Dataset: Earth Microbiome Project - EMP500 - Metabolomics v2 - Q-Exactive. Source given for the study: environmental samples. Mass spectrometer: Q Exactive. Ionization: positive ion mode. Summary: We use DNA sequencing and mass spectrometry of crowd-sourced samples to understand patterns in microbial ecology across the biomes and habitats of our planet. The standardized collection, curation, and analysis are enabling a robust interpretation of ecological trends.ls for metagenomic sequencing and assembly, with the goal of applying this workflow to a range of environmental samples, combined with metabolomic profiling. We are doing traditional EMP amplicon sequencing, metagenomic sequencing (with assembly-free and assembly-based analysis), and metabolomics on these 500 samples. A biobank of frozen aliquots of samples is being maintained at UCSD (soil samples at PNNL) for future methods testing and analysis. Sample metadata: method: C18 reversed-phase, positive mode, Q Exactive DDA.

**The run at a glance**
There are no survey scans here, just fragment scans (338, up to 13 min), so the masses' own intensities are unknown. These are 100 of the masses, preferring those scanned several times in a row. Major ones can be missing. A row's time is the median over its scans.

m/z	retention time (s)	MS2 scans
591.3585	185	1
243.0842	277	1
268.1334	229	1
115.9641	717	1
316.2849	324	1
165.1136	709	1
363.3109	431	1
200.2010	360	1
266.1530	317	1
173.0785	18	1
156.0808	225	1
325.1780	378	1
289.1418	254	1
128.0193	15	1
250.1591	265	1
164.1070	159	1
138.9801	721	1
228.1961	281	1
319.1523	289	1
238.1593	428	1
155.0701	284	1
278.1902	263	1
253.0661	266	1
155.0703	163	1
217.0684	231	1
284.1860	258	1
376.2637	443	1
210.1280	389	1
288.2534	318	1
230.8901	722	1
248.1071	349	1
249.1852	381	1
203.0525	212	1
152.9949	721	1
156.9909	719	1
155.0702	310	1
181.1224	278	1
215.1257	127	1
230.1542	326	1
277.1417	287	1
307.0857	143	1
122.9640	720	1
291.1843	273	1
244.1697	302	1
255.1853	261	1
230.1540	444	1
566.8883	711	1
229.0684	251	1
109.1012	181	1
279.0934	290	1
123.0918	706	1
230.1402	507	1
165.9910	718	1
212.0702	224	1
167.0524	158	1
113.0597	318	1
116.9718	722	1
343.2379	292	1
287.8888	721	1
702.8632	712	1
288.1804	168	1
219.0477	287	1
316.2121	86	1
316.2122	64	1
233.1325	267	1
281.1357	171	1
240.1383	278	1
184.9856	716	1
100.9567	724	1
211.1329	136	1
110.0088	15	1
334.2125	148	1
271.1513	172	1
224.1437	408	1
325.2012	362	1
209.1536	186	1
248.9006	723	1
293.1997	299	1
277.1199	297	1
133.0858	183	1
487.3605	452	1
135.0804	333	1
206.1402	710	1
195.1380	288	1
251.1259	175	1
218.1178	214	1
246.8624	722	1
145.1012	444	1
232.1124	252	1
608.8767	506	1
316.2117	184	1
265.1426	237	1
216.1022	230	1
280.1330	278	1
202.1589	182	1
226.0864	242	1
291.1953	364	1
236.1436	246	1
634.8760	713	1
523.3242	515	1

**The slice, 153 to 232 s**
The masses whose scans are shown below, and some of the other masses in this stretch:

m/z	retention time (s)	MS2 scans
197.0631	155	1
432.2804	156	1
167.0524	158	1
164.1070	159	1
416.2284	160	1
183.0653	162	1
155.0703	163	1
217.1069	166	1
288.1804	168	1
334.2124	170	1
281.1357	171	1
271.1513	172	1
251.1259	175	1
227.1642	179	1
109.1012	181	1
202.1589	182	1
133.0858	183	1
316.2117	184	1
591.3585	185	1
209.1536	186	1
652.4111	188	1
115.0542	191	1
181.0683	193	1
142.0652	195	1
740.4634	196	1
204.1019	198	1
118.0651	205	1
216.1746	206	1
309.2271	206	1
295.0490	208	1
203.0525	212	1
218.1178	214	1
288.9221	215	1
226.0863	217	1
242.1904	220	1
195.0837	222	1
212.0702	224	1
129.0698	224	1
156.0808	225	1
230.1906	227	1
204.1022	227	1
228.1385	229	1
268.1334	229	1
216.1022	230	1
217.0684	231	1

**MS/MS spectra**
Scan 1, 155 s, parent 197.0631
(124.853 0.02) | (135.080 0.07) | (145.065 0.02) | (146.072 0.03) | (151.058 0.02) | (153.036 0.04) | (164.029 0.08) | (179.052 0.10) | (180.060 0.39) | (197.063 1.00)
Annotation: The ion is C10H13O2S+. Confidence 0.98.
Annotated peaks: 135.080 = C9H11O+ (CH2OS lost); 145.065 = C10H9O+; 151.058 = C9H11S+ (CH2O2 lost); 153.036 = C8H9OS+ (C2H4O lost); 164.029 = C9H8OS+•; 179.052 = C10H11OS+ (H2O lost); 180.060 = C10H12OS+•; 197.063 = precursor

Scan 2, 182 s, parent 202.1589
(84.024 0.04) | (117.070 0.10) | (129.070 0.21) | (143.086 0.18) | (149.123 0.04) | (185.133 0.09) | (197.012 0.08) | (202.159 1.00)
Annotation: The ion is C14H20N+. Confidence 1.00.
Annotated peaks: 117.070 = C9H9+ (C5H11N lost); 129.070 = C10H9+ (C4H11N lost); 143.086 = C11H11+ (C3H9N lost); 185.133 = C14H17+ (NH3 lost); 202.159 = precursor

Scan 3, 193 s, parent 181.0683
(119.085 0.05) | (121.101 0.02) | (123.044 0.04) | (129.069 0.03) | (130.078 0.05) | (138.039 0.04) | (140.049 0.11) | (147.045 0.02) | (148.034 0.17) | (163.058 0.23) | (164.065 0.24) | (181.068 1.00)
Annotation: The ion is C10H13OS+. Confidence 0.99.
Annotated peaks: 119.085 = C9H11+ (CH2OS lost); 121.101 = C9H13+ (COS lost); 129.069 = C10H9+; 130.078 = C10H10+•; 148.034 = C9H8S+•; 163.058 = C10H11S+ (H2O lost); 164.065 = C10H12S+•; 181.068 = precursor

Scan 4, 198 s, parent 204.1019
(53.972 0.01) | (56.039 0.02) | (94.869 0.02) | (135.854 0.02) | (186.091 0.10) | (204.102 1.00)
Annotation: Ion C12H14NO2+, likely [M+H]+ of C12H13NO2; structure open. Confidence 0.89.
Annotated peaks: 186.091 = C12H12NO+ (H2O lost); 204.102 = precursor
Possible structures for C12H13NO2 [M+H]+ (probability): Indole-3-butyric acid, O=C(O)CCCc1c[nH]c2ccccc12 0.36; not listed 0.64

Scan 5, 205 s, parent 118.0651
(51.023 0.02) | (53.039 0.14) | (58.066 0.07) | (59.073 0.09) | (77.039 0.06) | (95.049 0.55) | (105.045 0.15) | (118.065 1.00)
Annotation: Best ion formula, uncertain: C8H8N+.

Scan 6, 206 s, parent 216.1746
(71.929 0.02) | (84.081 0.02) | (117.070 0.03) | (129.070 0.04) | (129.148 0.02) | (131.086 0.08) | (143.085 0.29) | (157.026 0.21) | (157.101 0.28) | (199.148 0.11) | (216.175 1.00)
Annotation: The ion is C15H22N+. Confidence 1.00.
Annotated peaks: 84.081 = C5H10N+; 117.070 = C9H9+ (C6H13N lost); 129.070 = C10H9+ (C5H13N lost); 131.086 = C10H11+ (C5H11N lost); 143.085 = C11H11+ (C4H11N lost); 157.101 = C12H13+ (C3H9N lost); 199.148 = C15H19+ (NH3 lost); 216.175 = precursor

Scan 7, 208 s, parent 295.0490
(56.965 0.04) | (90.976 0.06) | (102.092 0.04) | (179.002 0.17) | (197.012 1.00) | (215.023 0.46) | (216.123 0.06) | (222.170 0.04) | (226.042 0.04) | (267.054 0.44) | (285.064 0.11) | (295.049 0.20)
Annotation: Likely metal adduct ion. Confidence 0.83.

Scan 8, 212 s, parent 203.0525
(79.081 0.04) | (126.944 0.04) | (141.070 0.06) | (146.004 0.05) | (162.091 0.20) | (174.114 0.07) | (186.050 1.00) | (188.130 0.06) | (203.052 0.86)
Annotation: Tentatively Diphenylsulfoxide, [O-][S+](c1ccccc1)c1ccccc1 (C12H10OS, [M+H]+). Confidence 0.67.
Annotated peaks: 141.070 = C11H9+ (CH2OS lost); 186.050 = C12H10S+•; 203.052 = precursor
Possible structures for C12H10OS [M+H]+ (probability): Diphenylsulfoxide, [O-][S+](c1ccccc1)c1ccccc1 0.67; not listed 0.33

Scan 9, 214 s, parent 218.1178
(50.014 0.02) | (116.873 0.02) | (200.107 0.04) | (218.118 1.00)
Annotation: Ion C13H16NO2+, likely [M+H]+ of C13H15NO2; structure open. Confidence 0.72.
Annotated peaks: 50.014 = C4H2+•; 200.107 = C13H14NO+ (H2O lost); 218.118 = precursor

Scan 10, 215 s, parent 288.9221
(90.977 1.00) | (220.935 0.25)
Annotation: Likely inorganic or metal-containing ion. A better scan would help confirm this. Confidence 0.78.

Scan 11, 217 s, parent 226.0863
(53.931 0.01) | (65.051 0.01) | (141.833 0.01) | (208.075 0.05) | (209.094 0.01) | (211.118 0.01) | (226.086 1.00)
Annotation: Ion C14H12NO2+, likely [M+H]+ of C14H11NO2; structure open. Confidence 0.83.
Annotated peaks: 208.075 = C14H10NO+ (H2O lost); 226.086 = precursor

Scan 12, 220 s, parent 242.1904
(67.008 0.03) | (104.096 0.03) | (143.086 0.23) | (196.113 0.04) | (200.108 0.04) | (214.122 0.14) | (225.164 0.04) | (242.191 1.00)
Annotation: Best ion formula, uncertain: C17H24N+. This ion alone may not settle the call. Confidence 0.81.
Annotated peaks: 143.086 = C11H11+ (C6H13N lost); 225.164 = C17H21+ (NH3 lost); 242.191 = precursor

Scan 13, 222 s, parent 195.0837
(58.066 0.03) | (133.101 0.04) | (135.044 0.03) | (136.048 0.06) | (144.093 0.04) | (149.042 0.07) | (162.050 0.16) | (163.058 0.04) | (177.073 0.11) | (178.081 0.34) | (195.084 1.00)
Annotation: Best ion formula, uncertain: C11H15OS+. Confidence 0.81.
Annotated peaks: 133.101 = C10H13+ (CH2OS lost); 144.093 = C11H12+•; 149.042 = C9H9S+ (C2H6O lost); 162.050 = C10H10S+•; 163.058 = C10H11S+ (CH4O lost); 177.073 = C11H13S+ (H2O lost); 178.081 = C11H14S+•; 195.084 = precursor

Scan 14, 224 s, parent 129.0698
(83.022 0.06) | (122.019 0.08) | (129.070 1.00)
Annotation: The ion is C10H9+. Possibly formed in the source.

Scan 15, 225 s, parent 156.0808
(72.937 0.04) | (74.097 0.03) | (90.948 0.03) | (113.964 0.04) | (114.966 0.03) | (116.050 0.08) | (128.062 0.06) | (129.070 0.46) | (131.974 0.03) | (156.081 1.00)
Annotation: The ion is C11H10N+. Confidence 0.99.
Annotated peaks: 116.050 = C8H6N+ (C3H4 lost); 128.062 = C10H8+•; 129.070 = C10H9+ (HCN lost); 156.081 = precursor

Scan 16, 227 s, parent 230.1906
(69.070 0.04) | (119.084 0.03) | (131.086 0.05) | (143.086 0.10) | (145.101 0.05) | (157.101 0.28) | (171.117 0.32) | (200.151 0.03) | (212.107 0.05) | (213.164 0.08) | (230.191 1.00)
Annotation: The ion is C16H24N+. Confidence 0.99.
Annotated peaks: 69.070 = C5H9+; 131.086 = C10H11+ (C6H13N lost); 143.086 = C11H11+ (C5H13N lost); 145.101 = C11H13+ (C5H11N lost); 157.101 = C12H13+ (C4H11N lost); 171.117 = C13H15+ (C3H9N lost); 213.164 = C16H21+ (NH3 lost); 230.191 = precursor

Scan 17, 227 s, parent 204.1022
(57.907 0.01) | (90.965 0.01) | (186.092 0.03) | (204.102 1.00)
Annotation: Ion C12H14NO2+, likely [M+H]+ of C12H13NO2; structure open. Confidence 0.87.
Annotated peaks: 186.092 = C12H12NO+ (H2O lost); 204.102 = precursor
Possible structures for C12H13NO2 [M+H]+ (probability): Indole-3-butyric acid, O=C(O)CCCc1c[nH]c2ccccc12 0.36; not listed 0.64

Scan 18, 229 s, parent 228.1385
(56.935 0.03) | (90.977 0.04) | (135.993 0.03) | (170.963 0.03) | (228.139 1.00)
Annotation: The ion is C15H18NO+. A better scan would help confirm this.

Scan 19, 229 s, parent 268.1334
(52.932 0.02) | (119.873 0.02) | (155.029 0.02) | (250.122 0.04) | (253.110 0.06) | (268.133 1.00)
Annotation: The ion is C17H18NO2+.

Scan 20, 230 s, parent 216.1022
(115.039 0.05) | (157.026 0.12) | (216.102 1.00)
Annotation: The ion is C13H14NO2+. A better scan would help confirm this.

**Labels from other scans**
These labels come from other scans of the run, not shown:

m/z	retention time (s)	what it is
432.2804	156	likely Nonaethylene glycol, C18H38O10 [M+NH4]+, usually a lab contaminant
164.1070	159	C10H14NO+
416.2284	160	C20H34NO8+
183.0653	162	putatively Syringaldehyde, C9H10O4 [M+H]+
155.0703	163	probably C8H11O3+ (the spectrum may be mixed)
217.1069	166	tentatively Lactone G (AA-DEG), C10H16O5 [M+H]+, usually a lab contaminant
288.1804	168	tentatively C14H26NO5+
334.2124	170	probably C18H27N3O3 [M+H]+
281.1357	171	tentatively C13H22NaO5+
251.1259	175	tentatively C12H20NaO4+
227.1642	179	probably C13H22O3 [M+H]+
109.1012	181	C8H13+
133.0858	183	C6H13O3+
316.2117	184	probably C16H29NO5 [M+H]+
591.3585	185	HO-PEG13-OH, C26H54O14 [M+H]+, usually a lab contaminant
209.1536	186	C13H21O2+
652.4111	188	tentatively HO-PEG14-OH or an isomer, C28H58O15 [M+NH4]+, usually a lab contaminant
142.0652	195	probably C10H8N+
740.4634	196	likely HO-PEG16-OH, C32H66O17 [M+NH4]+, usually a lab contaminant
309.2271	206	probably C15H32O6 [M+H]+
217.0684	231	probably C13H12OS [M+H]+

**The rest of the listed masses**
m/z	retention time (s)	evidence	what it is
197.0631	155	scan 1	C10H13O2S+
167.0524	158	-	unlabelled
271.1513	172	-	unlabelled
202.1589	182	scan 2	C14H20N+
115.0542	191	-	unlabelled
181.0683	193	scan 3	C10H13OS+
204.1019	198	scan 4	probably C12H13NO2 [M+H]+
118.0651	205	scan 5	tentatively C8H8N+
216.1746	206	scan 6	C15H22N+
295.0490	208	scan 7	probably a metal adduct ion
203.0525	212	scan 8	tentatively Diphenylsulfoxide, C12H10OS [M+H]+, usually a lab contaminant
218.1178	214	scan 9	probably C13H15NO2 [M+H]+
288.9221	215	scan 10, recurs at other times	probably an inorganic or metal-containing ion (perhaps background, or a peak's tail)
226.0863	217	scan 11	probably C14H11NO2 [M+H]+
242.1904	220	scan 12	tentatively C17H24N+
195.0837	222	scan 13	tentatively C11H15OS+
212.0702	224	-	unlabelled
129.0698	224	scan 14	probably C10H9+
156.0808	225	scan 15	C11H10N+
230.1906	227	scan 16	C16H24N+
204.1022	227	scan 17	probably C12H13NO2 [M+H]+
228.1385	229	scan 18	probably C15H18NO+
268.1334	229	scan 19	probably C17H18NO2+
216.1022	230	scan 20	probably C13H14NO2+